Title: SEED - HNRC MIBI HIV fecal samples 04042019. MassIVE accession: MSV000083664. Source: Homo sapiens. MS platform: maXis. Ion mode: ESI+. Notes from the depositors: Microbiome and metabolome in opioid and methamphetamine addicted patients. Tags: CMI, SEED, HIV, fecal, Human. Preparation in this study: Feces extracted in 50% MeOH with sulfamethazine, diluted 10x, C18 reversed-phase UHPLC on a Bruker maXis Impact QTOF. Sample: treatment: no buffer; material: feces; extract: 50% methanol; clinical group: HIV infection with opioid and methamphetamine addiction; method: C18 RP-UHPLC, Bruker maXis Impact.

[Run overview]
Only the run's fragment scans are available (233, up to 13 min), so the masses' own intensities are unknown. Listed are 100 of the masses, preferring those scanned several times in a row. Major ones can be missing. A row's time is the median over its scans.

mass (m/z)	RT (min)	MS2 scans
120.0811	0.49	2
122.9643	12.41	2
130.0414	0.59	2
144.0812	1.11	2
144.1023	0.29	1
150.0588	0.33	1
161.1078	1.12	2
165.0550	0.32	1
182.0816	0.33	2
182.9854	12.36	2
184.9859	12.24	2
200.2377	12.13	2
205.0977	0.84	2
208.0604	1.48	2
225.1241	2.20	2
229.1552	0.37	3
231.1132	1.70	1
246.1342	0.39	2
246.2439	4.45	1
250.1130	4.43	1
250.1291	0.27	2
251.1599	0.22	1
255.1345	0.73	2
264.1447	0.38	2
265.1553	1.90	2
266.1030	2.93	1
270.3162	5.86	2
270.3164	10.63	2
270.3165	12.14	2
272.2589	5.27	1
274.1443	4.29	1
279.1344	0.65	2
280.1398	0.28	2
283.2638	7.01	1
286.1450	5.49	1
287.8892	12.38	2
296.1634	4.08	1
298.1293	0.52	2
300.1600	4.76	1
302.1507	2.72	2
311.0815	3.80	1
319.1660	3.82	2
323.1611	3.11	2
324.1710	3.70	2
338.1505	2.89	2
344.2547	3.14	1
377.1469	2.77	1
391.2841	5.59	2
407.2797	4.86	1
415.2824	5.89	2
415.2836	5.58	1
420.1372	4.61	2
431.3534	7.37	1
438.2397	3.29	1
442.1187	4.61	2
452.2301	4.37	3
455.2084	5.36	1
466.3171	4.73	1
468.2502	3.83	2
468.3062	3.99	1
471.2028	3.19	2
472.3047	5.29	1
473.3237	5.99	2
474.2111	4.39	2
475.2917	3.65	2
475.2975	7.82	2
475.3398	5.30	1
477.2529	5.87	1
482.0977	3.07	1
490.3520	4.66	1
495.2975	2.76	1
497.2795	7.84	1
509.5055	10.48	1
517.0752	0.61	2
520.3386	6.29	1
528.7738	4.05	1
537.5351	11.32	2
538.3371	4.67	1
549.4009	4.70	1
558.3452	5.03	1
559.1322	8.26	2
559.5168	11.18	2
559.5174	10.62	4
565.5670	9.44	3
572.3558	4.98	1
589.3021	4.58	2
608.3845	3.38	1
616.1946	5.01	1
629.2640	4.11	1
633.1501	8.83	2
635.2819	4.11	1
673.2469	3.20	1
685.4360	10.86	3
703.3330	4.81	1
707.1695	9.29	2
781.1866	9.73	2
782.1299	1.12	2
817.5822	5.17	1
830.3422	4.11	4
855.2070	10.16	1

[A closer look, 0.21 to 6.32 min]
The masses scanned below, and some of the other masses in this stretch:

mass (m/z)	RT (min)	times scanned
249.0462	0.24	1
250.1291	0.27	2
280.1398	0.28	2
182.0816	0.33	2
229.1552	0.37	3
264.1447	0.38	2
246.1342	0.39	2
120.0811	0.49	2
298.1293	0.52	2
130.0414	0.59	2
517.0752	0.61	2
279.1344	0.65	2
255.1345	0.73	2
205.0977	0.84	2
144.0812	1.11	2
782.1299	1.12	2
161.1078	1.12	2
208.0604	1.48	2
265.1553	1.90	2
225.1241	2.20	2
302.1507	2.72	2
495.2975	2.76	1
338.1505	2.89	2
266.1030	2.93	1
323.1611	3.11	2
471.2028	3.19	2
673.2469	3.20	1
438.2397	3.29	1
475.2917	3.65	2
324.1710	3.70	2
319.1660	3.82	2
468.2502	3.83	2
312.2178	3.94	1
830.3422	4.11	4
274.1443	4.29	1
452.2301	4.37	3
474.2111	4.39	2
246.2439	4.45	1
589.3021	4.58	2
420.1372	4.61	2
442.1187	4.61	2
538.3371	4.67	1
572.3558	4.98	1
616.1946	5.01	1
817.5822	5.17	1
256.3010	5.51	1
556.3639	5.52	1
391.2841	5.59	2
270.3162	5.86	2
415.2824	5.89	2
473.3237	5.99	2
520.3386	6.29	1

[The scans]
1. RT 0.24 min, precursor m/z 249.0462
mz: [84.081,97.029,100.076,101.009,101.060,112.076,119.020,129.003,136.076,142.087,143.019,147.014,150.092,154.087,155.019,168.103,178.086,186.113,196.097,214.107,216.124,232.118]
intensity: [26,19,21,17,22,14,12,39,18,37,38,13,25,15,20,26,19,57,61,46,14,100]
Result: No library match. No formula scored well.

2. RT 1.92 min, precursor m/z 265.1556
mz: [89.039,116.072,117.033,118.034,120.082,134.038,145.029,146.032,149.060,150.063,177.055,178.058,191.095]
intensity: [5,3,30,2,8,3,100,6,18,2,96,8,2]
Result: Neutral formula C14H20N2O3 ([M+H]+); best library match Feruloylputrescine, SMILES COc1cc(C=CC(=O)NCCCCN)ccc1O. No standard was run, so an isomer is possible. Compound class: Phenylpropanoids and polyketides > Cinnamic acids and derivatives.
Peak formulas, by exact mass: 89.039 = C7H5+; 117.033 = C8H5O+; 145.029 = C9H5O2+; 149.060 = C9H9O2+ (*C=Cc1ccc(O)c(OC)c1); 177.055 = C10H9O3+ feruloyl acylium

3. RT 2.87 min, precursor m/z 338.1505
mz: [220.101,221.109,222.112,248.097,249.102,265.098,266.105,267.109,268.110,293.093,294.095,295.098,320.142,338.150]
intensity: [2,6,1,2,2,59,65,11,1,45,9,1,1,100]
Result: [M+H]+, C19H19N3O3, OC(=O)c1ccc(-c2nc3ccc(C)cn3c2CC(=O)N(C)C)cc1, Zolpidem carboxylic acid [level 2]. Compound class: Organoheterocyclic compounds > Azoles.
Peak formulas, by exact mass: 221.109 = C15H13N2+; 249.102 = C16H13N2O+ loss of C3H7NO2; 265.098 = C16H13N2O2+ (*Cc1c(-c2ccc(C(=O)O)cc2)nc2ccc(C)cn12); 266.105 = C16H14N2O2+•; 293.093 = C17H13N2O3+ loss of C2H7N; 338.150 = precursor

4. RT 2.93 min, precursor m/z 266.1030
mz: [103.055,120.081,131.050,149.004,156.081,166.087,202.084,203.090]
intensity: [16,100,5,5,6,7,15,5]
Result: Composition C13H16NO5+; not identified further. Class: Carboxylic acids and derivatives.
Peak formulas, by exact mass: 103.055 = C8H7+; 120.081 = C8H10N+; 131.050 = C9H7O+; 156.081 = C11H10N+; 166.087 = C9H12NO2+

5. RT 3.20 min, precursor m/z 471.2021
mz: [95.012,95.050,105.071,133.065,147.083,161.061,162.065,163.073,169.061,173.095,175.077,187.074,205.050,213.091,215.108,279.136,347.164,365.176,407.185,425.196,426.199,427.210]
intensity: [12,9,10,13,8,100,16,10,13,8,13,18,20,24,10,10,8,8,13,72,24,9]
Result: Tentatively Limonin, CC1(C)OC2CC(=O)OCC23C1CC(=O)C1(C)C3CCC2(C)C(c3ccoc3)OC(=O)C3OC321 (C26H30O8, [M+H]+).
Peak formulas, by exact mass: 133.065 = C9H9O+; 161.061 = C10H9O2+; 175.077 = C11H11O2+; 205.050 = C11H9O4+; 213.091 = C14H13O2+; 215.108 = C14H15O2+; 347.164 = C23H23O3+; 365.176 = C23H25O4+; 407.185 = C25H27O5+ loss of CH2O2 + H2O; 425.196 = C25H29O6+ loss of CH2O2
Possible structures for C26H30O8 [M+H]+ (probability): Limonin, CC1(C)OC2CC(=O)OCC23C1CC(=O)C1(C)C3CCC2(C)C(c3ccoc3)OC(=O)C3OC321, p=0.60; something else, p=0.40

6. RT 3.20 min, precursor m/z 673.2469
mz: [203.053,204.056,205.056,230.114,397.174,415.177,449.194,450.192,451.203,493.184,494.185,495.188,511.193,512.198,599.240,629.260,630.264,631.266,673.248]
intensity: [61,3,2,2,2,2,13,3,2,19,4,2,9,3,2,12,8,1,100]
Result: Tentatively CC1(C)OC2CC(=O)OCC23C1CC(=O)C1(C)C3CCC(C)(C(OC2OC(CO)C(O)C(O)C2O)c2ccoc2)C12OC2C(=O)O or a related isomer (C32H42O14, [M+Na]+). Class: Prenol lipids.
Peak formulas, by exact mass: 203.053 = C6H12NaO6+; 415.177 = C23H27O7+; 449.194 = C25H30NaO6+; 493.184 = C26H30NaO8+; 629.260 = C31H42NaO12+ loss of CO2; 673.248 = precursor

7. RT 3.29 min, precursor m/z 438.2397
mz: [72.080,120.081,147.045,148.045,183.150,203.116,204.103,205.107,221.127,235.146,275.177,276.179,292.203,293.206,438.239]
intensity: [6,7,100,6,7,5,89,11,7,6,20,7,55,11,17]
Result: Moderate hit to Dicoumaroyl Spermidine, O=C(C=Cc1ccc(O)cc1)NCCCCNCCCNC(=O)C=Cc1ccc(O)cc1; C25H31N3O4 as [M+H]+. The formula is firmer than the structure. Class: Benzenoids / Benzene and substituted derivatives.
Peak formulas, by exact mass: 147.045 = C9H7O2+; 204.103 = C12H14NO2+; 292.203 = C16H26N3O2+; 438.239 = precursor

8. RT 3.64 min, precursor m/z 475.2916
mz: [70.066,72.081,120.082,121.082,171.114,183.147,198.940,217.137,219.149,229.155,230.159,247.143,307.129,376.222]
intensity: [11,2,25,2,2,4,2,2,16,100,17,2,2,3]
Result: Likely formula C25H38N4O5 ([M+H]+, ion C25H39N4O5+). Class: Polypeptides. A better scan would help confirm this.
Peak formulas, by exact mass: 70.066 = C4H8N+; 120.082 = C8H10N+; 219.149 = C13H19N2O+; 229.155 = C11H21N2O3+
Possible structures for C25H38N4O5 [M+H]+ (probability): CCC(C)C(NC(=O)C1CCCN1C(=O)C(Cc1ccccc1)NC(=O)C(N)C(C)C)C(=O)O (in silico), p=0.12; CC(C)CC(NC(=O)C1CCCN1C(=O)C(Cc1ccccc1)NC(=O)C(N)C(C)C)C(=O)O (in silico), p=0.05; something else, p=0.83

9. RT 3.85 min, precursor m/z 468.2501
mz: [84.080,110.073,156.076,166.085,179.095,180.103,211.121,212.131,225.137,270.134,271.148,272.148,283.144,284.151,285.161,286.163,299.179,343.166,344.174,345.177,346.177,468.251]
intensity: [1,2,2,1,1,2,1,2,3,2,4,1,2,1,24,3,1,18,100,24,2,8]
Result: Composition C26H34N3O5+; not identified further. Possibly formed in the source.
Peak formulas, by exact mass: 271.148 = C21H19+; 285.161 = C17H21N2O2+; 343.166 = C19H23N2O4+; 344.174 = C19H24N2O4+•; 468.251 = precursor

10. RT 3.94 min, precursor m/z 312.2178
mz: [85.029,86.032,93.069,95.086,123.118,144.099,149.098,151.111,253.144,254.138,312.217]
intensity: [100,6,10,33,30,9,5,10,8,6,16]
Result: Composition C17H30NO4+; not identified further. Class: Fatty Acyls.
Peak formulas, by exact mass: 85.029 = C4H5O2+; 95.086 = C7H11+; 123.118 = C9H15+; 253.144 = C14H21O4+ loss of C3H9N; 312.217 = precursor

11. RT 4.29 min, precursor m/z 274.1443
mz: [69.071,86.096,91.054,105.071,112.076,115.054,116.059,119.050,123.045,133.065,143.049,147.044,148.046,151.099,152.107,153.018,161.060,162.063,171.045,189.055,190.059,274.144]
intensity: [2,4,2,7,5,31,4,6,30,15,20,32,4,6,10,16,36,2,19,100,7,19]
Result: Composition C16H20NO3+; not identified further.
Peak formulas, by exact mass: 105.071 = C8H9+; 112.076 = C6H10NO+; 115.054 = C9H7+; 119.050 = C8H7O+; 123.045 = C7H7O2+; 133.065 = C9H9O+; 143.049 = C10H7O+; 147.044 = C9H7O2+; 152.107 = C9H14NO+; 161.060 = C10H9O2+; 171.045 = C11H7O2+; 189.055 = C11H9O3+ loss of C5H11N; 274.144 = precursor

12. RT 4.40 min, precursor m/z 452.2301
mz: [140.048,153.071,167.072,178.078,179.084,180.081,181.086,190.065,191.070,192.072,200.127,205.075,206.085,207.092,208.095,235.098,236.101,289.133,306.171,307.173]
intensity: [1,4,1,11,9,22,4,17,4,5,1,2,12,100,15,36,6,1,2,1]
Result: Valeryl-4-hydroxyvalsartan, C24H29N5O4, [M+H]+, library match (level 2). SMILES CC(O)CCC(=O)N(Cc1ccc(-c2ccccc2-c2nn[nH]n2)cc1)C(C(=O)O)C(C)C. Compound class: Organic acids and derivatives > Carboxylic acids and derivatives.
Peak formulas, by exact mass: 153.071 = C12H9+; 178.078 = C14H10+•; 180.081 = C13H10N+; 190.065 = C14H8N+; 206.085 = C14H10N2+•; 207.092 = C14H11N2+; 235.098 = C14H11N4+ (*Cc1ccc(-c2ccccc2-c2nn[nH]n2)cc1)

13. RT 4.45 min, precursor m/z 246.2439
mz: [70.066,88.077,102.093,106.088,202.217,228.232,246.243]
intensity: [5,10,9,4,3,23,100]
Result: Composition C14H32NO2+; not identified further.
Peak formulas, by exact mass: 70.066 = C4H8N+; 88.077 = C4H10NO+; 102.093 = C5H12NO+; 202.217 = C12H28NO+ loss of C2H4O; 228.232 = C14H30NO+ loss of H2O; 246.243 = precursor
Possible structures (probability): 2-[decyl(2-hydroxyethyl)amino]ethanol, CCCCCCCCCCN(CCO)CCO as [M+H]+, p=0.43; Myristic acid, CCCCCCCCCCCCCC(=O)O as [M+NH4]+, p=0.12; something else, p=0.45

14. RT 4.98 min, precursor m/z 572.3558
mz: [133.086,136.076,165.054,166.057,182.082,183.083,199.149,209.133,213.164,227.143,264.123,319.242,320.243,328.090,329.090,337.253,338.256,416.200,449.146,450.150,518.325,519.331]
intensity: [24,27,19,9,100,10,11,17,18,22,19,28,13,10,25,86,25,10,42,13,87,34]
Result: [M+H]+ of C33H49NO7: Tyr-CA, CC(CCC(=O)NC(Cc1ccc(O)cc1)C(=O)O)C1CCC2C3C(O)CC4CC(O)CCC4(C)C3CC(O)C12C, or an isomer much like it. Class: Steroids and steroid derivatives.
Peak formulas, by exact mass: 136.076 = C8H10NO+; 165.054 = C9H9O3+; 182.082 = C9H12NO3+; 199.149 = C15H19+; 209.133 = C16H17+; 213.164 = C16H21+; 227.143 = C16H19O+; 264.123 = C14H18NO4+; 319.242 = C24H31+; 320.243 = C16H34NO5+; 329.090 = C17H15NO6+•; 337.253 = C24H33O+; 518.325 = C30H46O7+•
Possible structures for C33H49NO7 [M+H]+ (probability): Tyr-CA, CC(CCC(=O)NC(Cc1ccc(O)cc1)C(=O)O)C1CCC2C3C(O)CC4CC(O)CCC4(C)C3CC(O)C12C, p=0.40; CC(CCC(=O)NC(Cc1ccc(O)cc1)C(=O)O)C1C(O)CC2C3C(O)CC4CC(O)CCC4(C)C3CCC21C (in silico), p=0.03; something else, p=0.57

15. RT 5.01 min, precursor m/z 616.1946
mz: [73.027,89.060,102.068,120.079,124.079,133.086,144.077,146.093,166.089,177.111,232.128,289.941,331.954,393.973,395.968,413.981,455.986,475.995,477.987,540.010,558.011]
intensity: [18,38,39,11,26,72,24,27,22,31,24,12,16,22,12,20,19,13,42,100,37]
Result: Likely formula C33H33N3O5S2 ([M+H]+, ion C33H34N3O5S2+).
Peak formulas, by exact mass: 144.077 = C5H10N3O2+; 146.093 = C5H12N3O2+; 166.089 = C6H16NO2S+; 232.128 = C15H20S+•
Possible structures for C33H33N3O5S2 [M+H]+ (probability): CCOC(=O)c1c(NC(=O)c2ccc(S(=O)(=O)N3CCCc4ccccc43)cc2)sc2c1CCN(Cc1ccccc1)C2, p=0.39; something else, p=0.61

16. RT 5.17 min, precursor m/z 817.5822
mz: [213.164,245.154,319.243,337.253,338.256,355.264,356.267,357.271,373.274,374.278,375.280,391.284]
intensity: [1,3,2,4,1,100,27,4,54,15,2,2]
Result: Composition C48H81O10+; not identified further. Class: Steroids and steroid derivatives.
Peak formulas, by exact mass: 337.253 = C24H33O+; 355.264 = C24H35O2+; 373.274 = C24H37O3+

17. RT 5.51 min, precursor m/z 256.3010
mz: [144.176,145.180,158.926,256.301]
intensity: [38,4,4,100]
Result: Tentative composition C17H38N+.
Peak formulas, by exact mass: 144.176 = C9H22N+; 256.301 = precursor

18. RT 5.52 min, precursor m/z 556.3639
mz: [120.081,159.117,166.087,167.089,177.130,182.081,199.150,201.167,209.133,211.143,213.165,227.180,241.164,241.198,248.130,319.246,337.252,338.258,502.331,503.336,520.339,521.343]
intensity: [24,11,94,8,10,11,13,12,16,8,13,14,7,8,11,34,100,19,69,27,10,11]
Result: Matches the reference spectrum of Phe-CA. Formula C33H49NO6, ion [M+H]+, structure CC(CCC(=O)NC(Cc1ccccc1)C(=O)O)C1CCC2C3C(O)CC4CC(O)CCC4(C)C3CC(O)C12C.
Peak formulas, by exact mass: 120.081 = C8H10N+ phenylalanine immonium; 159.117 = C12H15+; 166.087 = C9H12NO2+ (*NC(Cc1ccccc1)C(=O)O); 209.133 = C16H17+; 213.165 = C16H21+; 227.180 = C17H23+; 248.130 = C14H18NO3+ (*C(C)CCC(=O)NC(Cc1ccccc1)C(=O)O); 337.252 = C24H33O+; 502.331 = C33H44NO3+ loss of 3 H2O

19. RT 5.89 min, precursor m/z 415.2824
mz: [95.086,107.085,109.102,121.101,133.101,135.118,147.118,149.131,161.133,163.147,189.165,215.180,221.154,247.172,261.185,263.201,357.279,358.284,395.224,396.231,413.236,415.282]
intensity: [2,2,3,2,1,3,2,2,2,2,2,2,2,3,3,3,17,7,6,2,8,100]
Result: Composition C24H40NaO4+; not identified further. Class: Steroids and steroid derivatives. Possibly formed in the source.
Peak formulas, by exact mass: 95.086 = C7H11+; 107.085 = C8H11+; 109.102 = C8H13+; 121.101 = C9H13+; 133.101 = C10H13+; 135.118 = C10H15+; 147.118 = C11H15+; 161.133 = C12H17+; 189.165 = C14H21+; 215.180 = C16H23+; 221.154 = C14H21O2+; 261.185 = C17H25O2+; 263.201 = C17H27O2+; 357.279 = C24H37O2+; 415.282 = precursor

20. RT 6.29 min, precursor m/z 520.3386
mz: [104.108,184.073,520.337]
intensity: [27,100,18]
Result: Tentatively the lipid LPC 18:2 (C26H50NO7P, [M+H]+).
Peak formulas, by exact mass: 104.108 = C5H14NO+; 184.073 = C5H15NO4P+; 520.337 = precursor

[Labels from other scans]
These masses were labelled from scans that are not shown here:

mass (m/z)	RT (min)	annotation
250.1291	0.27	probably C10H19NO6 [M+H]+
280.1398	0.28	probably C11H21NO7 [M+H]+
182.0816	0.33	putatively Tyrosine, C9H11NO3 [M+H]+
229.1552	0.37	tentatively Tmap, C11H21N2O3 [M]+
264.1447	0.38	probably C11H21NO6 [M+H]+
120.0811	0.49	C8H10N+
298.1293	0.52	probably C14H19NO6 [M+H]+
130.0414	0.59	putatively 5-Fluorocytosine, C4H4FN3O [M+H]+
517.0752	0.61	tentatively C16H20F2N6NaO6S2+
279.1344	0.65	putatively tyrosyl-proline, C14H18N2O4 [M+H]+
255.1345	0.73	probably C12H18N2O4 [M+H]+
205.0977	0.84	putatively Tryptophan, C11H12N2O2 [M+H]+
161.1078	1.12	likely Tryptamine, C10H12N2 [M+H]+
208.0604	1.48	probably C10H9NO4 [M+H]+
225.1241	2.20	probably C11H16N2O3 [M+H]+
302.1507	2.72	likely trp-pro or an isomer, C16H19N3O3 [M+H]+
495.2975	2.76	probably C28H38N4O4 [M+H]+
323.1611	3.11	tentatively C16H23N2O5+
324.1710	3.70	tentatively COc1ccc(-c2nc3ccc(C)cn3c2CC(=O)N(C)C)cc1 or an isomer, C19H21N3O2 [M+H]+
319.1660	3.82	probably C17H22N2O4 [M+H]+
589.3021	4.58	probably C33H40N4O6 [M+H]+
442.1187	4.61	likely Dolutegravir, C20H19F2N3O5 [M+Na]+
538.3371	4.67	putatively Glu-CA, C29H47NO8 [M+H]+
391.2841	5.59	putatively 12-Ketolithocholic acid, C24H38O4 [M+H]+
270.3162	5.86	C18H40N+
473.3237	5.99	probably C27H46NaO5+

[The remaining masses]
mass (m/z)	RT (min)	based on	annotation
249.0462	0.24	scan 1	unknown
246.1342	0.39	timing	probably [M+H-H2O]+ of the molecule that gives 264.1447 (C11H21NO6)
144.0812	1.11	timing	probably [M+H-NH3]+ of the molecule that gives 161.1078 (likely Tryptamine)
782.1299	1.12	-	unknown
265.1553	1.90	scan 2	putatively Feruloylputrescine, C14H20N2O3 [M+H]+
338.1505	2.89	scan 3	putatively Zolpidem carboxylic acid, C19H19N3O3 [M+H]+
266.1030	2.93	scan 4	C13H16NO5+
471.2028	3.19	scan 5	tentatively Limonin, C26H30O8 [M+H]+
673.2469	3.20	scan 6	tentatively CC1(C)OC2CC(=O)OCC23C1CC(=O)C1(C)C3CCC(C)(C(OC2OC(CO)C(O)C(O)C2O)c2ccoc2)C12OC2C(=O)O or an isomer, C32H42O14 [M+Na]+
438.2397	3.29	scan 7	tentatively Dicoumaroyl Spermidine or an isomer, C25H31N3O4 [M+H]+
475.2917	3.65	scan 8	probably C25H38N4O5 [M+H]+
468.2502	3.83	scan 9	probably C26H34N3O5+
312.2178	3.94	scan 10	C17H30NO4+
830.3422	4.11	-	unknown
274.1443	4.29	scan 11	C16H20NO3+
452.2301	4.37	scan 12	putatively Valeryl-4-hydroxyvalsartan, C24H29N5O4 [M+H]+
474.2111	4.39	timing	probably [M+Na]+ of the molecule that gives 452.2301 (putatively Valeryl-4-hydroxyvalsartan)
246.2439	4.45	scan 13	C14H32NO2+
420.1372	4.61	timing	probably [M+H]+ of the molecule that gives 442.1187 (likely Dolutegravir)
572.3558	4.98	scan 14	Tyr-CA or an isomer, C33H49NO7 [M+H]+
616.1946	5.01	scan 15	probably C33H33N3O5S2 [M+H]+
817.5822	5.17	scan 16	C48H81O10+
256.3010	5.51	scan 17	tentatively C17H38N+
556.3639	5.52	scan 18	putatively Phe-CA, C33H49NO6 [M+H]+
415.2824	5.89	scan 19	C24H40NaO4+
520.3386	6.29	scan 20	tentatively LPC 18:2, C26H50NO7P [M+H]+

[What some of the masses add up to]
- At 0.38 min, 2 masses probably come from one molecule, C11H21NO6: 264.1447 [M+H]+ and 246.1342 [M+H-H2O]+.
- At 1.12 min, 2 masses probably come from one molecule, likely Tryptamine (C10H12N2): 161.1078 [M+H]+ and 144.0812 [M+H-NH3]+.
- At 4.37 min, 2 masses probably come from one molecule, putatively Valeryl-4-hydroxyvalsartan (C24H29N5O4): 452.2301 [M+H]+ and 474.2111 [M+Na]+.
- At 4.61 min, 2 masses probably come from one molecule, likely Dolutegravir (C20H19F2N3O5): 442.1187 [M+Na]+ and 420.1372 [M+H]+.